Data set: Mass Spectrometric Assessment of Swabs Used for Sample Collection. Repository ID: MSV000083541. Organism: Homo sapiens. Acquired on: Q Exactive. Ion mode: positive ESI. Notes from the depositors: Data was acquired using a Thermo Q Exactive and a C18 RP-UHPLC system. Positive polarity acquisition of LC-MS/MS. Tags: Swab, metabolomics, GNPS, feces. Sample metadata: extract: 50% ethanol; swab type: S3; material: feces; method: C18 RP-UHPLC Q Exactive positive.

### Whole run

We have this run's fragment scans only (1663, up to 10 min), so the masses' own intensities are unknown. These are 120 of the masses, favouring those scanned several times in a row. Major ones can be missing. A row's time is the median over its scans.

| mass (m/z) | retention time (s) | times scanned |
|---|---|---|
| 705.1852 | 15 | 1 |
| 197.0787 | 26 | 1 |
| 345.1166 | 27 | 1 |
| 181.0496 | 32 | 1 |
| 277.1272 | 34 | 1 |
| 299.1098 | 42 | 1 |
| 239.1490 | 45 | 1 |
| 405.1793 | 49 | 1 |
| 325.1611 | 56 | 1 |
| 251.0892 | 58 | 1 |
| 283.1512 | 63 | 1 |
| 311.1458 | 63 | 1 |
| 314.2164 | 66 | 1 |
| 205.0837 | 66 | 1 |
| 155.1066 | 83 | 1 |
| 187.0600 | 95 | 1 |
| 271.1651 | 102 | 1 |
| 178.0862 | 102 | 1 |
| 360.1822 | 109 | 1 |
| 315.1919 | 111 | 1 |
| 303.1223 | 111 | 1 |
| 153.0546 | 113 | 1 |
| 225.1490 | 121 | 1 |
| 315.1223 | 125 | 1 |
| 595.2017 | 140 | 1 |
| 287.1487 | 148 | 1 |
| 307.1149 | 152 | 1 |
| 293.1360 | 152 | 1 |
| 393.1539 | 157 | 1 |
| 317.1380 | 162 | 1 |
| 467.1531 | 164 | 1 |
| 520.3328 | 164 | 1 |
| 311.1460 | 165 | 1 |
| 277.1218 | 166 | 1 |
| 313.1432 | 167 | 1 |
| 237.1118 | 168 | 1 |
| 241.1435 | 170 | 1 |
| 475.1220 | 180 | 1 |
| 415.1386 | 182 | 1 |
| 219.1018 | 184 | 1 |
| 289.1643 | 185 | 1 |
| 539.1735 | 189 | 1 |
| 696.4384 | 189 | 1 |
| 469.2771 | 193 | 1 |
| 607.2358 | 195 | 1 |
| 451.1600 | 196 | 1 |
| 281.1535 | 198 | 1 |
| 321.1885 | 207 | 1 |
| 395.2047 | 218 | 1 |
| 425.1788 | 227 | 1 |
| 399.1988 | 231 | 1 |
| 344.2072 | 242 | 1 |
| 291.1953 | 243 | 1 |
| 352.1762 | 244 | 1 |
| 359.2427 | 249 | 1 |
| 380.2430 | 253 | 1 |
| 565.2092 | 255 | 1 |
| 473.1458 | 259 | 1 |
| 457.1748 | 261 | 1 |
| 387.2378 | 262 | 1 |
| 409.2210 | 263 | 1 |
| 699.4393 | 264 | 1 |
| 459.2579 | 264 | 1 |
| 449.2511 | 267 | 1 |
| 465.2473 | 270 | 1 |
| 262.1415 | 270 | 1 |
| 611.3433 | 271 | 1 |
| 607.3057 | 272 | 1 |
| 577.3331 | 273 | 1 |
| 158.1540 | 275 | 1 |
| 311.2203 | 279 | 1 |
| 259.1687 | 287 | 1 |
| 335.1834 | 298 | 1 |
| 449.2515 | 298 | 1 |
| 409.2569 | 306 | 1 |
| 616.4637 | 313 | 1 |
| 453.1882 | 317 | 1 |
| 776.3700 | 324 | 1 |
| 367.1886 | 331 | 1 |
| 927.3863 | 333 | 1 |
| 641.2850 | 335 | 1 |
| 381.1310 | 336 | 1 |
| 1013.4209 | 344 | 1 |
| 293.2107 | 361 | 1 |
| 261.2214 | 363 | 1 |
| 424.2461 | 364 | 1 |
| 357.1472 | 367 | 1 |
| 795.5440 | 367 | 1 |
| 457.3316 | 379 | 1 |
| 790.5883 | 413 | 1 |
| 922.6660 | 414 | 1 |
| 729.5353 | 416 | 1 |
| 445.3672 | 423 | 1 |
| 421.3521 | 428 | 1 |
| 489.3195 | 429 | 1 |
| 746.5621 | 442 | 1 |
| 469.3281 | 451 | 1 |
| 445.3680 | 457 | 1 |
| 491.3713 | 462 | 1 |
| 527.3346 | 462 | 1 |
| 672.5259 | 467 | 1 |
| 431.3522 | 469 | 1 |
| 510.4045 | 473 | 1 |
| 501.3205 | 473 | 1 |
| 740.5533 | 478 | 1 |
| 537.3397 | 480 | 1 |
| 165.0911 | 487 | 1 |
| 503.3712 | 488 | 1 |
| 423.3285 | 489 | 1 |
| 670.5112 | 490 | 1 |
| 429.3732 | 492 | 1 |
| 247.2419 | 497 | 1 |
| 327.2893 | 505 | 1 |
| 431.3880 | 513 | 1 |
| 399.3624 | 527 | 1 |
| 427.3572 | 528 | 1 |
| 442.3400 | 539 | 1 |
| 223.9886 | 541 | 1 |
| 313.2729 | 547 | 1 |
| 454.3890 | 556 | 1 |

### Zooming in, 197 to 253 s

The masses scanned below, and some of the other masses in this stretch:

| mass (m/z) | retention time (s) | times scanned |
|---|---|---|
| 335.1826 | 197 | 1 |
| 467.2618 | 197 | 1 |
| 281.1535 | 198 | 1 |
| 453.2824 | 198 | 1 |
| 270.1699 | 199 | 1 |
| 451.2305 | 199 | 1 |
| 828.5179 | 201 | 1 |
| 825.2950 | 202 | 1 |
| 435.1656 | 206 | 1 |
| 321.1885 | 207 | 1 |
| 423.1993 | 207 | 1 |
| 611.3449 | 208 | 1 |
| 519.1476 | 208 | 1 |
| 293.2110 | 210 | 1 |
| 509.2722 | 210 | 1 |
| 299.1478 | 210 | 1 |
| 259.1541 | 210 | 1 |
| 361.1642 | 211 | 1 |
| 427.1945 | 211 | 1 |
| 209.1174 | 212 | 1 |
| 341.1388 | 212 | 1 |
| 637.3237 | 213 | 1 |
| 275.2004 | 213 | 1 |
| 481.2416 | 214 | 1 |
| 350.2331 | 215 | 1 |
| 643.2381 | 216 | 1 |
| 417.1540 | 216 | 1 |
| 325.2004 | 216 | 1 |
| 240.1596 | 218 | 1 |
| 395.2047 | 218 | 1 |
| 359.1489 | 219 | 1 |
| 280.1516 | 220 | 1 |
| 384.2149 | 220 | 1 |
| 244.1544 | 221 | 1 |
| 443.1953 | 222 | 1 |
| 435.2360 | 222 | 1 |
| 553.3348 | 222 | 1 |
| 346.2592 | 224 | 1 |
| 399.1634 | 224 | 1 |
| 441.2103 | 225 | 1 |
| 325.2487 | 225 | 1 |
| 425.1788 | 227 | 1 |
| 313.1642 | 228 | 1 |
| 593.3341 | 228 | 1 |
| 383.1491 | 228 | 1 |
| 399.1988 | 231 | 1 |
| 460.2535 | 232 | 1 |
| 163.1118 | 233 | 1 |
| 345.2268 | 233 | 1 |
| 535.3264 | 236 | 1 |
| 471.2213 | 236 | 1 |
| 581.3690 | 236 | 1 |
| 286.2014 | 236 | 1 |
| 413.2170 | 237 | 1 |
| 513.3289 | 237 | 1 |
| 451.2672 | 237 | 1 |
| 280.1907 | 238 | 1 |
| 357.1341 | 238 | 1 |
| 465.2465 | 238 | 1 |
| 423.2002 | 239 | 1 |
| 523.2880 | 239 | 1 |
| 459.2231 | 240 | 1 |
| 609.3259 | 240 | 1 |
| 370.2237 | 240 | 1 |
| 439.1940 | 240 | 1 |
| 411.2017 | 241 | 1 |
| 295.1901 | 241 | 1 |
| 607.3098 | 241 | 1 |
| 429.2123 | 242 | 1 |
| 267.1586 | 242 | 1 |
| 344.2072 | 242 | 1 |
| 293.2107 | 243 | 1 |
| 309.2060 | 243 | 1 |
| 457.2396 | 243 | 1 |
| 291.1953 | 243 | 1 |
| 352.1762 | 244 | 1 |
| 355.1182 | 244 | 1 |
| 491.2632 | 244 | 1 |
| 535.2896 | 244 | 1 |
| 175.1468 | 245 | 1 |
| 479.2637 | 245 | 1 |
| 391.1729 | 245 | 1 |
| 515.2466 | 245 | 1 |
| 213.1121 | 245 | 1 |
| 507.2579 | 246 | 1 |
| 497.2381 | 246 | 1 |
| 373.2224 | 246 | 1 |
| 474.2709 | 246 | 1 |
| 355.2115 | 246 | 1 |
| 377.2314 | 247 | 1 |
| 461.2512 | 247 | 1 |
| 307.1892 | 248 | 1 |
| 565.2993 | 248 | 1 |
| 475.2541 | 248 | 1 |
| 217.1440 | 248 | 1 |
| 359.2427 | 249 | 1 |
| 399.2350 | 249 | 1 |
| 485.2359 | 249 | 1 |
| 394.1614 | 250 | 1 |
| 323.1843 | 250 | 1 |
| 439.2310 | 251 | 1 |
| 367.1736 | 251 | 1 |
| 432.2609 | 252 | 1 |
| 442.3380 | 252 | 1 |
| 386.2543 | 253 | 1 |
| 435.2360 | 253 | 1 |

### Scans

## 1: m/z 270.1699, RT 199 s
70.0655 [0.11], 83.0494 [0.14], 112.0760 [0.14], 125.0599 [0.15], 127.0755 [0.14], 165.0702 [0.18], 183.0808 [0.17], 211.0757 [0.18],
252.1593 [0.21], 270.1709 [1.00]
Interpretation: Ion formula probably C14H24NO4+.
Fragment ions: m/z 270.1709 precursor; m/z 252.1593 C14H22NO3+; m/z 127.0755 C7H11O2+; m/z 125.0599 C7H9O2+; m/z 112.0760 C6H10NO+; m/z 83.0494 C5H7O+; m/z 70.0655 C4H8N+

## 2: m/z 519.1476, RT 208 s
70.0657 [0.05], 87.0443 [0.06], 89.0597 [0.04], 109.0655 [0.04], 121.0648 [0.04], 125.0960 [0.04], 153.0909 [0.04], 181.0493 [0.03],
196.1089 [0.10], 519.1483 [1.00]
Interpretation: Small ions: 109.0655 C7H9O+, 89.0597 C4H9O2+, 87.0443 C4H7O2+, 70.0657 C4H8N+. Formula candidates: C20H27N2O14+ 0.12. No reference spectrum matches.

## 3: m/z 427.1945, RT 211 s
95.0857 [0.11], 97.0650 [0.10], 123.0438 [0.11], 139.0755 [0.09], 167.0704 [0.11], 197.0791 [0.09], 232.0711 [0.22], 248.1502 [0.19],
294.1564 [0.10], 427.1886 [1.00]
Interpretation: Small ions: 97.0650 C6H9O+, 95.0857 C7H11+. Formula: undetermined. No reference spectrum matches.

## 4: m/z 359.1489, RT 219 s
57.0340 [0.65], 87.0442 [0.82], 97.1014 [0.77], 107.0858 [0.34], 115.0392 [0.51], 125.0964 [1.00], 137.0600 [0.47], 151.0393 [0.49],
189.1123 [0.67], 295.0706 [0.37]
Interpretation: Ion formula probably C20H23O6+.
Fragment ions: m/z 189.1123 C9H17O4+; m/z 151.0393 C8H7O3+; m/z 137.0600 C8H9O2+; m/z 125.0964 C8H13O+; m/z 115.0392 C5H7O3+; m/z 107.0858 C8H11+; m/z 97.1014 C7H13+; m/z 87.0442 C4H7O2+; m/z 57.0340 C3H5O+

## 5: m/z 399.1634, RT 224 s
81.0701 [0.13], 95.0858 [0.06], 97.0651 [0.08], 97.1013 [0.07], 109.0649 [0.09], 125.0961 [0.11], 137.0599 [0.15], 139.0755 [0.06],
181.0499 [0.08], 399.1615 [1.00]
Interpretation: Small ions: 109.0649 C7H9O+, 97.1013 C7H13+, 97.0651 C6H9O+, 95.0858 C7H11+, 81.0701 C6H9+. Formula: undetermined. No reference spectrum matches.

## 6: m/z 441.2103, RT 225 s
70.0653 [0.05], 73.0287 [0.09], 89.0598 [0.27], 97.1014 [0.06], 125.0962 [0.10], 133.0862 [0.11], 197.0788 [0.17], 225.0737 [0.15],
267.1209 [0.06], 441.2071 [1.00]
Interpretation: Small ions: 133.0862 C6H13O3+, 125.0962 C8H13O+, 97.1014 C7H13+, 89.0598 C4H9O2+, 73.0287 C3H5O2+, 70.0653 C4H8N+. Formula: undetermined. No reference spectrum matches.

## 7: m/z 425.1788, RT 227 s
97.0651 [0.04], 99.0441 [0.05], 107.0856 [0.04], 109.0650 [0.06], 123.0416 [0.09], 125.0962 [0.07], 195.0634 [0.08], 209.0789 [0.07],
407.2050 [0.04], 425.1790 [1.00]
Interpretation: Small ions: 125.0962 C8H13O+, 109.0650 C7H9O+, 107.0856 C8H11+, 99.0441 C5H7O2+, 97.0651 C6H9O+. Formula: undetermined. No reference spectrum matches.

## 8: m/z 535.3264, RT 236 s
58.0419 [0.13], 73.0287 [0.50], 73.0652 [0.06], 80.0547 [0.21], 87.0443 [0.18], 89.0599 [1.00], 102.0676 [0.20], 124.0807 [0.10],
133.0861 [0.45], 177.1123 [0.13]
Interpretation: Small ions: 133.0861 C6H13O3+, 89.0599 C4H9O2+, 87.0443 C4H7O2+, 73.0652 C4H9O+, 73.0287 C3H5O2+. Formula candidates: C30H47O8+ 0.47. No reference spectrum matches.

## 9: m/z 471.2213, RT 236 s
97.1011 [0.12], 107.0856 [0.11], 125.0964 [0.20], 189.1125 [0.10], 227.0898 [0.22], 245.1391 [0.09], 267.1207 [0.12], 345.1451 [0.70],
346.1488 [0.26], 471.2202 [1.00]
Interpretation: Small ions: 125.0964 C8H13O+, 107.0856 C8H11+, 97.1011 C7H13+. Formula: undetermined. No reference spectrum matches.

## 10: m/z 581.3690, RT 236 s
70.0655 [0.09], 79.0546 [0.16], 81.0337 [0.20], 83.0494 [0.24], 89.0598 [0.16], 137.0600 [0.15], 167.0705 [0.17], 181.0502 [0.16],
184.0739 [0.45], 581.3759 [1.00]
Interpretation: Small ions: 89.0598 C4H9O2+, 83.0494 C5H7O+, 81.0337 C5H5O+, 79.0546 C6H7+, 70.0655 C4H8N+. Formula: undetermined. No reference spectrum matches.

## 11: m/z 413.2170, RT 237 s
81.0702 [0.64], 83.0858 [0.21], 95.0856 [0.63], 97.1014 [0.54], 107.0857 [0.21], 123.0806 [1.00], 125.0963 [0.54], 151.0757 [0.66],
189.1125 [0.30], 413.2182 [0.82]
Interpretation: Ion formula probably C21H33O8+. This ion alone may not settle the call.
Fragment ions: m/z 413.2182 precursor; m/z 189.1125 C9H17O4+; m/z 151.0757 C9H11O2+; m/z 125.0963 C8H13O+; m/z 123.0806 C8H11O+; m/z 107.0857 C8H11+; m/z 97.1014 C7H13+; m/z 95.0856 C7H11+; m/z 83.0858 C6H11+; m/z 81.0702 C6H9+

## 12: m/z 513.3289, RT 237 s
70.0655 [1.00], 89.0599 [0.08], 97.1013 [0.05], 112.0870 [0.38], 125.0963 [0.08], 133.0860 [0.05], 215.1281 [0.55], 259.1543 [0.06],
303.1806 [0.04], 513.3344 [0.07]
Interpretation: Formula candidates: C25H45N4O7+ 0.54. Top candidate: [M+H]+ of C25H44N4O7. Under C25H45N4O7+: assigned product ions: 303.1806 C15H27O6+, 259.1543 C13H23O5+, 215.1281 C11H19O4+, 125.0963 C8H13O+, 112.0870 C5H10N3+, 97.1013 C7H13+, 70.0655 C4H8N+. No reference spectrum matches.

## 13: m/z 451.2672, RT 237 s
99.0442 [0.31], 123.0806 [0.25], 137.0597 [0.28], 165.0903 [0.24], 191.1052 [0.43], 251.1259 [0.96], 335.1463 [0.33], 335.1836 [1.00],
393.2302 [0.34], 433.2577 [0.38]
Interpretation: Mass differences fit H2O to 433.2577. Small ions: 123.0806 C8H11O+, 99.0442 C5H7O2+. Formula: undetermined. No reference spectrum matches.

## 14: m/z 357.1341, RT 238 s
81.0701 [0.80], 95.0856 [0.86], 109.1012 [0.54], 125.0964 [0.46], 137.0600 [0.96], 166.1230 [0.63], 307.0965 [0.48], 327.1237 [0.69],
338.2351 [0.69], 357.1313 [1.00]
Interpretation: Mass differences fit CH2O to 327.1237. Small ions: 166.1230 C10H16NO+, 125.0964 C8H13O+, 109.1012 C8H13+, 95.0856 C7H11+, 81.0701 C6H9+. Formula candidates: C20H21O6+ 0.49. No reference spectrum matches.

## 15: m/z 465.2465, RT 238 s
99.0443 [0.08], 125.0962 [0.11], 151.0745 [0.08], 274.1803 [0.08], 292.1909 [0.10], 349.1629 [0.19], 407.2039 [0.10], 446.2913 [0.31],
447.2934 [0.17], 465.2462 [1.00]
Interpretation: Small ions: 125.0962 C8H13O+, 99.0443 C5H7O2+. Formula: undetermined. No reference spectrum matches.

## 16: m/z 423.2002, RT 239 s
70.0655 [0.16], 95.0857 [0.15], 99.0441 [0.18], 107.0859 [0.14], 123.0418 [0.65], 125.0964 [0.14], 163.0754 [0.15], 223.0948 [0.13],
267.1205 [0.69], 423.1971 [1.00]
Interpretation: Small ions: 125.0964 C8H13O+, 107.0859 C8H11+, 99.0441 C5H7O2+, 95.0857 C7H11+, 70.0655 C4H8N+. Formula: undetermined. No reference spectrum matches.

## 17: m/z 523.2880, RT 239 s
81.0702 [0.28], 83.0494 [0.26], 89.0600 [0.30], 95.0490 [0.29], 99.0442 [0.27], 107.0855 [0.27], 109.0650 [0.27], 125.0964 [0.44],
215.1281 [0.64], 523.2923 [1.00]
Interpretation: Small ions: 125.0964 C8H13O+, 109.0650 C7H9O+, 107.0855 C8H11+, 99.0442 C5H7O2+, 89.0600 C4H9O2+, 83.0494 C5H7O+, 81.0702 C6H9+. Formula: undetermined. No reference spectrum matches.

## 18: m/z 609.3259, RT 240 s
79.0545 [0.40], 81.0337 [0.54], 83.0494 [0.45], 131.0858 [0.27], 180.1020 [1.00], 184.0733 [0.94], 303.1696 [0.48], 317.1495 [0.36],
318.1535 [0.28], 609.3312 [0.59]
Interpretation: Small ions: 131.0858 C10H11+, 83.0494 C5H7O+, 81.0337 C5H5O+, 79.0545 C6H7+. Formula: undetermined. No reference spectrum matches.

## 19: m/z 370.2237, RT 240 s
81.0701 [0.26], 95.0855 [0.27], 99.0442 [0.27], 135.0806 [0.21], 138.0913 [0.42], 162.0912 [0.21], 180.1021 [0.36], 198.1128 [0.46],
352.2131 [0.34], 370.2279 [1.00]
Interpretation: Mass differences fit H2O to 352.2131. Formula candidates: C19H32NO6+ 0.84. Under C19H32NO6+: fragments: 352.2131 C19H30NO5+, 198.1128 C10H16NO3+, 180.1021 C10H14NO2+, 162.0912 C10H12NO+, 138.0913 C8H12NO+, 135.0806 C9H11O+, 99.0442 C5H7O2+, 95.0855 C7H11+, 81.0701 C6H9+. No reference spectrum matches.

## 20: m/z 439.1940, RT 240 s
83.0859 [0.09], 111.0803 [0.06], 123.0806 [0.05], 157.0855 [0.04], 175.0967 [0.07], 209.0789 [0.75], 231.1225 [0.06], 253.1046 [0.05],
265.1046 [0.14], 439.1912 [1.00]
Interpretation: Small ions: 123.0806 C8H11O+, 83.0859 C6H11+. Formula candidates: C20H32NaO9+ 0.25. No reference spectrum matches.

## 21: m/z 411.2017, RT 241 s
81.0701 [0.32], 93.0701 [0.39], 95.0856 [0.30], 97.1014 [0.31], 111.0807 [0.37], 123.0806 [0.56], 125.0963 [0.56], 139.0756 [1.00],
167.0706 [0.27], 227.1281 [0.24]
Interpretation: Formula candidates: C21H31O8+ 0.82. Top candidate: [M+H]+ of C21H30O8. Under C21H31O8+: fragments: 227.1281 C12H19O4+, 167.0706 C9H11O3+, 139.0756 C8H11O2+, 125.0963 C8H13O+, 123.0806 C8H11O+, 111.0807 C7H11O+, 97.1014 C7H13+, 95.0856 C7H11+, 93.0701 C7H9+, 81.0701 C6H9+. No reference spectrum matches.

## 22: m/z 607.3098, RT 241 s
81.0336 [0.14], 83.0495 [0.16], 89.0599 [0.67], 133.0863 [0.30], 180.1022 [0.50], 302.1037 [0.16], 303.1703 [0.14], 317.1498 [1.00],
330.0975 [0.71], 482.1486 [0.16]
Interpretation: Small ions: 133.0863 C6H13O3+, 89.0599 C4H9O2+, 83.0495 C5H7O+, 81.0336 C5H5O+. Formula: undetermined. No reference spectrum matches.

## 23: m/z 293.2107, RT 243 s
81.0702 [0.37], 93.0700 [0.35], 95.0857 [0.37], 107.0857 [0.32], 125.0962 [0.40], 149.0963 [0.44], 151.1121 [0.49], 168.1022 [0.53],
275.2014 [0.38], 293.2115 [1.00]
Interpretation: Ion formula C18H29O3+; adduct and structure open.
Fragment ions: m/z 293.2115 precursor; m/z 275.2014 C18H27O2+; m/z 151.1121 C10H15O+; m/z 149.0963 C10H13O+; m/z 125.0962 C8H13O+; m/z 107.0857 C8H11+; m/z 95.0857 C7H11+; m/z 93.0700 C7H9+; m/z 81.0702 C6H9+

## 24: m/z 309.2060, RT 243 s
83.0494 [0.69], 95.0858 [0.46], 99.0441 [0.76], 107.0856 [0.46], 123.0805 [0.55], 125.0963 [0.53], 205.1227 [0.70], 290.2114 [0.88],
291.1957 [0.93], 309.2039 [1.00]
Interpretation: Mass differences fit H2O to 291.1957. Small ions: 125.0963 C8H13O+, 123.0805 C8H11O+, 107.0856 C8H11+, 99.0441 C5H7O2+, 95.0858 C7H11+, 83.0494 C5H7O+. Formula: undetermined. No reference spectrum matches.

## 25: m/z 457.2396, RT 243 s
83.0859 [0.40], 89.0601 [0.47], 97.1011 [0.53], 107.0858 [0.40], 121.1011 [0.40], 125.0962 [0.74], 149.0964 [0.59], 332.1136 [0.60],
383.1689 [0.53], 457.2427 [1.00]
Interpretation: Small ions: 149.0964 C10H13O+, 125.0962 C8H13O+, 121.1011 C9H13+, 107.0858 C8H11+, 97.1011 C7H13+, 89.0601 C4H9O2+, 83.0859 C6H11+. Formula: undetermined. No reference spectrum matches.

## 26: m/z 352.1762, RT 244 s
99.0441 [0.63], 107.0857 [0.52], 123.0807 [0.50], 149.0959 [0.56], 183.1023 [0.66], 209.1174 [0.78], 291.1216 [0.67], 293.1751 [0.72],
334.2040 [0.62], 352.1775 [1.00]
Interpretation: Ion formula probably C18H26NO6+.
Fragment ions: m/z 352.1775 precursor; m/z 293.1751 C17H25O4+; m/z 291.1216 C16H19O5+; m/z 209.1174 C12H17O3+; m/z 183.1023 C10H15O3+; m/z 149.0959 C10H13O+; m/z 123.0807 C8H11O+; m/z 107.0857 C8H11+; m/z 99.0441 C5H7O2+

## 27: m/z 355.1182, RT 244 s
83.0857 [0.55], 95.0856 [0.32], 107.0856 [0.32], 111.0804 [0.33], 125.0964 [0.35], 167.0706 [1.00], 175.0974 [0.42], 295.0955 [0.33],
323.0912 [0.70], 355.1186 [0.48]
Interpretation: Ion formula probably C20H19O6+.
Fragment ions: m/z 355.1186 precursor; m/z 323.0912 C19H15O5+; m/z 295.0955 C18H15O4+; m/z 167.0706 C9H11O3+; m/z 125.0964 C8H13O+; m/z 111.0804 C7H11O+; m/z 107.0856 C8H11+; m/z 95.0856 C7H11+; m/z 83.0857 C6H11+

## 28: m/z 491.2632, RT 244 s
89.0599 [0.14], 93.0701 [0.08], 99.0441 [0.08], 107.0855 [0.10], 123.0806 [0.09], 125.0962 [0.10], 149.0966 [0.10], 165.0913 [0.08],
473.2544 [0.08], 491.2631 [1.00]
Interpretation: Mass differences fit H2O to 473.2544. Small ions: 149.0966 C10H13O+, 125.0962 C8H13O+, 123.0806 C8H11O+, 107.0855 C8H11+, 99.0441 C5H7O2+, 93.0701 C7H9+, 89.0599 C4H9O2+. Formula: undetermined. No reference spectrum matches.

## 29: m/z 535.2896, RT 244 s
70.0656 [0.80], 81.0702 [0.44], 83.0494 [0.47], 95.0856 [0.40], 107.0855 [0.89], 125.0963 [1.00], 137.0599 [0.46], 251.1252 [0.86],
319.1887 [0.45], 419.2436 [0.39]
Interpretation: Small ions: 125.0963 C8H13O+, 107.0855 C8H11+, 95.0856 C7H11+, 83.0494 C5H7O+, 81.0702 C6H9+, 70.0656 C4H8N+. Formula: undetermined. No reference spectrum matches.

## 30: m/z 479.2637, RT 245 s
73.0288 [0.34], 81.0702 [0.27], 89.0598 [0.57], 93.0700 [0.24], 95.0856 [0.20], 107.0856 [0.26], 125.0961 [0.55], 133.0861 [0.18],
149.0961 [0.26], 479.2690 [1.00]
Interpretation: Small ions: 133.0861 C6H13O3+, 125.0961 C8H13O+, 107.0856 C8H11+, 95.0856 C7H11+, 93.0700 C7H9+, 89.0598 C4H9O2+, 81.0702 C6H9+, 73.0288 C3H5O2+. Formula: undetermined. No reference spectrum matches.

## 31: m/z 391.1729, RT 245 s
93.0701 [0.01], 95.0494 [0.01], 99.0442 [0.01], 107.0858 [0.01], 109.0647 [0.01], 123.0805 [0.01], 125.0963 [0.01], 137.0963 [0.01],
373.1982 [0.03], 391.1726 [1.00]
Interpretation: Ion formula probably C19H28NaO7+. A better scan would help confirm this.
Fragment ions: m/z 391.1726 precursor; m/z 137.0963 C9H13O+; m/z 125.0963 C8H13O+; m/z 123.0805 C8H11O+; m/z 109.0647 C7H9O+; m/z 107.0858 C8H11+; m/z 99.0442 C5H7O2+; m/z 95.0494 C6H7O+; m/z 93.0701 C7H9+

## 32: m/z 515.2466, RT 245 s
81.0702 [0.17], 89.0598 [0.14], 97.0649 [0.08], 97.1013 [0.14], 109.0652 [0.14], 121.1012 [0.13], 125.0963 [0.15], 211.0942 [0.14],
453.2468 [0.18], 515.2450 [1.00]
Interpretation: Ion formula probably C21H35N6O9+. The call may need more than this one scan.
Fragment ions: m/z 515.2450 precursor; m/z 453.2468 C20H33N6O6+; m/z 211.0942 C7H11N6O2+; m/z 125.0963 C8H13O+; m/z 121.1012 C9H13+; m/z 109.0652 C7H9O+; m/z 97.1013 C7H13+; m/z 97.0649 C6H9O+; m/z 89.0598 C4H9O2+; m/z 81.0702 C6H9+

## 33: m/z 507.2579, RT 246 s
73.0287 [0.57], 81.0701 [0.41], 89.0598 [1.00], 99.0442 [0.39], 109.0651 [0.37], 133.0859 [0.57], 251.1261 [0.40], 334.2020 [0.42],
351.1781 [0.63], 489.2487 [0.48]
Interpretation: Mass differences fit H2O to 489.2487. Small ions: 109.0651 C7H9O+, 99.0442 C5H7O2+, 89.0598 C4H9O2+, 81.0701 C6H9+, 73.0287 C3H5O2+. Formula: undetermined. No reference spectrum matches.

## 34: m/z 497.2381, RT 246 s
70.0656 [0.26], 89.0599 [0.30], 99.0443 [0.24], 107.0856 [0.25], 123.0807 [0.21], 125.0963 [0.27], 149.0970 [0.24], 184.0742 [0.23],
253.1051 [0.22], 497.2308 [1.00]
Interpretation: Small ions: 149.0970 C10H13O+, 125.0963 C8H13O+, 123.0807 C8H11O+, 107.0856 C8H11+, 99.0443 C5H7O2+, 89.0599 C4H9O2+, 70.0656 C4H8N+. Formula: undetermined. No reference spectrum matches.

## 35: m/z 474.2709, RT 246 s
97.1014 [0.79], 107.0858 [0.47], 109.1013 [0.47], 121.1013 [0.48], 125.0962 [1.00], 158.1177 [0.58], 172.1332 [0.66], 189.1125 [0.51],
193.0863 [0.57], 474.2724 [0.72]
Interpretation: Small ions: 158.1177 C8H16NO2+, 125.0962 C8H13O+, 121.1013 C9H13+, 109.1013 C8H13+, 107.0858 C8H11+, 97.1014 C7H13+. Formula candidates: C23H40NO9+ 0.42. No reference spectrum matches.

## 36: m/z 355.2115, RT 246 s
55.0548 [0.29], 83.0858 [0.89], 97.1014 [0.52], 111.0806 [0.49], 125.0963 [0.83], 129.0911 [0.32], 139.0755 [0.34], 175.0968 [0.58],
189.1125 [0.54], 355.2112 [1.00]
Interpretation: Ion formula probably C19H31O6+.
Fragment ions: m/z 355.2112 precursor; m/z 189.1125 C9H17O4+; m/z 175.0968 C8H15O4+; m/z 139.0755 C8H11O2+; m/z 129.0911 C7H13O2+; m/z 125.0963 C8H13O+; m/z 111.0806 C7H11O+; m/z 97.1014 C7H13+; m/z 83.0858 C6H11+; m/z 55.0548 C4H7+

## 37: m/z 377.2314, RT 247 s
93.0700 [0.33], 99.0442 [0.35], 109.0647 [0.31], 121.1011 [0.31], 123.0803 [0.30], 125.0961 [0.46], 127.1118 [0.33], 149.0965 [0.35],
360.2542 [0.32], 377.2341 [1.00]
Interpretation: Ion formula probably C22H33O5+.
Fragment ions: m/z 377.2341 precursor; m/z 149.0965 C10H13O+; m/z 127.1118 C8H15O+; m/z 125.0961 C8H13O+; m/z 123.0803 C8H11O+; m/z 121.1011 C9H13+; m/z 109.0647 C7H9O+; m/z 99.0442 C5H7O2+; m/z 93.0700 C7H9+

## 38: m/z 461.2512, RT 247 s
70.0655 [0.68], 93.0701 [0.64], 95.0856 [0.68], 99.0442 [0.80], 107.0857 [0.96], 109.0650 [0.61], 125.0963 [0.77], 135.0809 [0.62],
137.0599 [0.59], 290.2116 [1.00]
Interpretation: Small ions: 135.0809 C9H11O+, 125.0963 C8H13O+, 109.0650 C7H9O+, 107.0857 C8H11+, 99.0442 C5H7O2+, 95.0856 C7H11+, 93.0701 C7H9+, 70.0655 C4H8N+. Formula: undetermined. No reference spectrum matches.

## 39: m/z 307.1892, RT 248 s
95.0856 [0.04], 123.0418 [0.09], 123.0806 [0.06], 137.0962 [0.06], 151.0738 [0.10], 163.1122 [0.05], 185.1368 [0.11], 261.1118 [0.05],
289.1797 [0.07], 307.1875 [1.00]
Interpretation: Mass differences fit H2O to 289.1797. Small ions: 163.1122 C11H15O+, 137.0962 C9H13O+, 123.0806 C8H11O+, 95.0856 C7H11+. Formula: undetermined. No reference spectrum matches.

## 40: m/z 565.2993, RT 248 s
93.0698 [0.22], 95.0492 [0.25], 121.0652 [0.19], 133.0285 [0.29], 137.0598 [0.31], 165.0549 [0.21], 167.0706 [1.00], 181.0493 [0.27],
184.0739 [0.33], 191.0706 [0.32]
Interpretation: Small ions: 121.0652 C8H9O+, 95.0492 C6H7O+, 93.0698 C7H9+. Formula candidates: C30H45O10+ 0.40. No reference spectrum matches.

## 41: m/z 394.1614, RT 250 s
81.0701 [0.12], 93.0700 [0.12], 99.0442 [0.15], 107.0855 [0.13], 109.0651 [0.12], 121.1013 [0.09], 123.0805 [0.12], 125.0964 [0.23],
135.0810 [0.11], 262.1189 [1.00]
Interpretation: Mass differences fit C5H8O4 to 262.1189. Small ions: 135.0810 C9H11O+, 125.0964 C8H13O+, 123.0805 C8H11O+, 121.1013 C9H13+, 109.0651 C7H9O+, 107.0855 C8H11+, 99.0442 C5H7O2+, 93.0700 C7H9+, 81.0701 C6H9+. Formula candidates: C18H24N3O7+ 0.31. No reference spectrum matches.

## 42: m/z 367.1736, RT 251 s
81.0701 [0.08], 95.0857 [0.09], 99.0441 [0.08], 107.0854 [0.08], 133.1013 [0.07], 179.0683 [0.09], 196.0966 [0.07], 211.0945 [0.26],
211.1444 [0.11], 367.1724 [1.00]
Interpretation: Small ions: 133.1013 C10H13+, 107.0854 C8H11+, 99.0441 C5H7O2+, 95.0857 C7H11+, 81.0701 C6H9+. Formula: undetermined. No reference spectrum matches.

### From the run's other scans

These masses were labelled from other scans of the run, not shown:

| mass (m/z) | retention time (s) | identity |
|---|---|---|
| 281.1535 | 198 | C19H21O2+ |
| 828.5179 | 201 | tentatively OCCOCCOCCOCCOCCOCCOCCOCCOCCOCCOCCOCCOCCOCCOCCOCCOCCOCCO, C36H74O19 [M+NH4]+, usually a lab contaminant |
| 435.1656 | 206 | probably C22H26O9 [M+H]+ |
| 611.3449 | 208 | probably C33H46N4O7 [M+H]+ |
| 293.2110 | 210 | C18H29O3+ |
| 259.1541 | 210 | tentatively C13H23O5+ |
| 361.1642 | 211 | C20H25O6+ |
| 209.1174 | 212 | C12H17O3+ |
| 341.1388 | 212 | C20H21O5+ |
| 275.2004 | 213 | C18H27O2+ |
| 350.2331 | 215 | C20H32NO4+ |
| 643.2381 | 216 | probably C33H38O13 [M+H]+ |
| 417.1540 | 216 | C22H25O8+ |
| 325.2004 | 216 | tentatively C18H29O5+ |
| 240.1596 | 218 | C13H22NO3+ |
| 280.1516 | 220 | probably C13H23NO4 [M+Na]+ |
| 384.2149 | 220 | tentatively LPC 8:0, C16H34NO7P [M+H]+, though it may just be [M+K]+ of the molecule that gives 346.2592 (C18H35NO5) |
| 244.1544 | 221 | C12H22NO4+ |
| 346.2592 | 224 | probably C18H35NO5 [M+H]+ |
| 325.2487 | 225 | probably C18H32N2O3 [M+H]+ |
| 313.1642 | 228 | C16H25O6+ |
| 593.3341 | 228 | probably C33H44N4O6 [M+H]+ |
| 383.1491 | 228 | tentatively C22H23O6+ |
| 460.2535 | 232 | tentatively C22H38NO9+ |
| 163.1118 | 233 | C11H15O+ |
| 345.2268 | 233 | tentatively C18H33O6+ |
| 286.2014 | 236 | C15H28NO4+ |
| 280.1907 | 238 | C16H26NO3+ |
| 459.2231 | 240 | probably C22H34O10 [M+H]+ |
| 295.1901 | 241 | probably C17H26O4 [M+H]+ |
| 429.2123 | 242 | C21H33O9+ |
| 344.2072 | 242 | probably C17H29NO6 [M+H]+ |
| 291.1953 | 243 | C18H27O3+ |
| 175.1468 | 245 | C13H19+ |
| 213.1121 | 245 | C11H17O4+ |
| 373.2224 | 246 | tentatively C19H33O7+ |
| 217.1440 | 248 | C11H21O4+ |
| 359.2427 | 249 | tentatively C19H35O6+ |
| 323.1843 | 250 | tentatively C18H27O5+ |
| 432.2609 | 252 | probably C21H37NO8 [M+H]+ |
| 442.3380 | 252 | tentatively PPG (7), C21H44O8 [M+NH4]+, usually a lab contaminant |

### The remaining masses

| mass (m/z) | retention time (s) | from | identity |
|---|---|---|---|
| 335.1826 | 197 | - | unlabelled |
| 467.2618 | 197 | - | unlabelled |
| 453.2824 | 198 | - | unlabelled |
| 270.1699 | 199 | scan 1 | tentatively C14H24NO4+ |
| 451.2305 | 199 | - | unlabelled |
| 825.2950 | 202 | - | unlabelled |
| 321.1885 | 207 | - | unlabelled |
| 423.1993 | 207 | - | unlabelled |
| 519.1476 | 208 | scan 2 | unlabelled |
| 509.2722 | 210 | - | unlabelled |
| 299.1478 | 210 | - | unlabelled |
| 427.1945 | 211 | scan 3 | unlabelled |
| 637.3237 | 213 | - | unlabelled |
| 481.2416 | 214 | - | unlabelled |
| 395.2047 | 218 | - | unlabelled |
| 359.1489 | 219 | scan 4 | tentatively C20H23O6+ |
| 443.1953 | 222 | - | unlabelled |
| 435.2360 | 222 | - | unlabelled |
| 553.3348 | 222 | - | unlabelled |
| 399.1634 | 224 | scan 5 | unlabelled |
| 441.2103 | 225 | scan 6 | unlabelled |
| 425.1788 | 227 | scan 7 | unlabelled |
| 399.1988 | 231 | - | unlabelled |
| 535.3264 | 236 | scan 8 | unlabelled |
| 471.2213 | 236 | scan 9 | unlabelled |
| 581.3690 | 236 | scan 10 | unlabelled |
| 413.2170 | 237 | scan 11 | tentatively C21H33O8+ |
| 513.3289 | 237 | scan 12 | unlabelled |
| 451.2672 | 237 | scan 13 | unlabelled |
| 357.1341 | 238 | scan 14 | unlabelled |
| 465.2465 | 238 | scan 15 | unlabelled |
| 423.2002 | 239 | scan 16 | unlabelled |
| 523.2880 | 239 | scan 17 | unlabelled |
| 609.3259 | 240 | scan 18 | unlabelled |
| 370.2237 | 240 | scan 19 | unlabelled |
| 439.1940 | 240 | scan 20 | unlabelled |
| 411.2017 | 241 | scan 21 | unlabelled |
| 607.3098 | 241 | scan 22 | unlabelled |
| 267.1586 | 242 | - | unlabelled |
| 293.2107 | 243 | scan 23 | C18H29O3+ |
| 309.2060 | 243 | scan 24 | unlabelled |
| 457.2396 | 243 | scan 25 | unlabelled |
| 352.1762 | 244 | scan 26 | tentatively C18H26NO6+ |
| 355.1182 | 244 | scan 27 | tentatively C20H19O6+ |
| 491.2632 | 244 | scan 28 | unlabelled |
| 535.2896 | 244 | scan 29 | unlabelled |
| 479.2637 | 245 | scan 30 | unlabelled |
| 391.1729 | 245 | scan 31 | tentatively C19H28NaO7+ |
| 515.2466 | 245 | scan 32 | tentatively C21H35N6O9+ |
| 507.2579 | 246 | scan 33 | unlabelled |
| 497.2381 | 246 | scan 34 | unlabelled |
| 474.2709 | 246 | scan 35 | unlabelled |
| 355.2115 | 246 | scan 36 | tentatively C19H31O6+ |
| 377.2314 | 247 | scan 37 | tentatively C22H33O5+ |
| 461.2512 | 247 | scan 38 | unlabelled |
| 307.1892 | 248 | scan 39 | unlabelled |
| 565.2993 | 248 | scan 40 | unlabelled |
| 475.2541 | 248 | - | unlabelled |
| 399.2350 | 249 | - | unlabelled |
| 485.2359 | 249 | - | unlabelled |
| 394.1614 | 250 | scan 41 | unlabelled |
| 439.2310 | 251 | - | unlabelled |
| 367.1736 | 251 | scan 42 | unlabelled |
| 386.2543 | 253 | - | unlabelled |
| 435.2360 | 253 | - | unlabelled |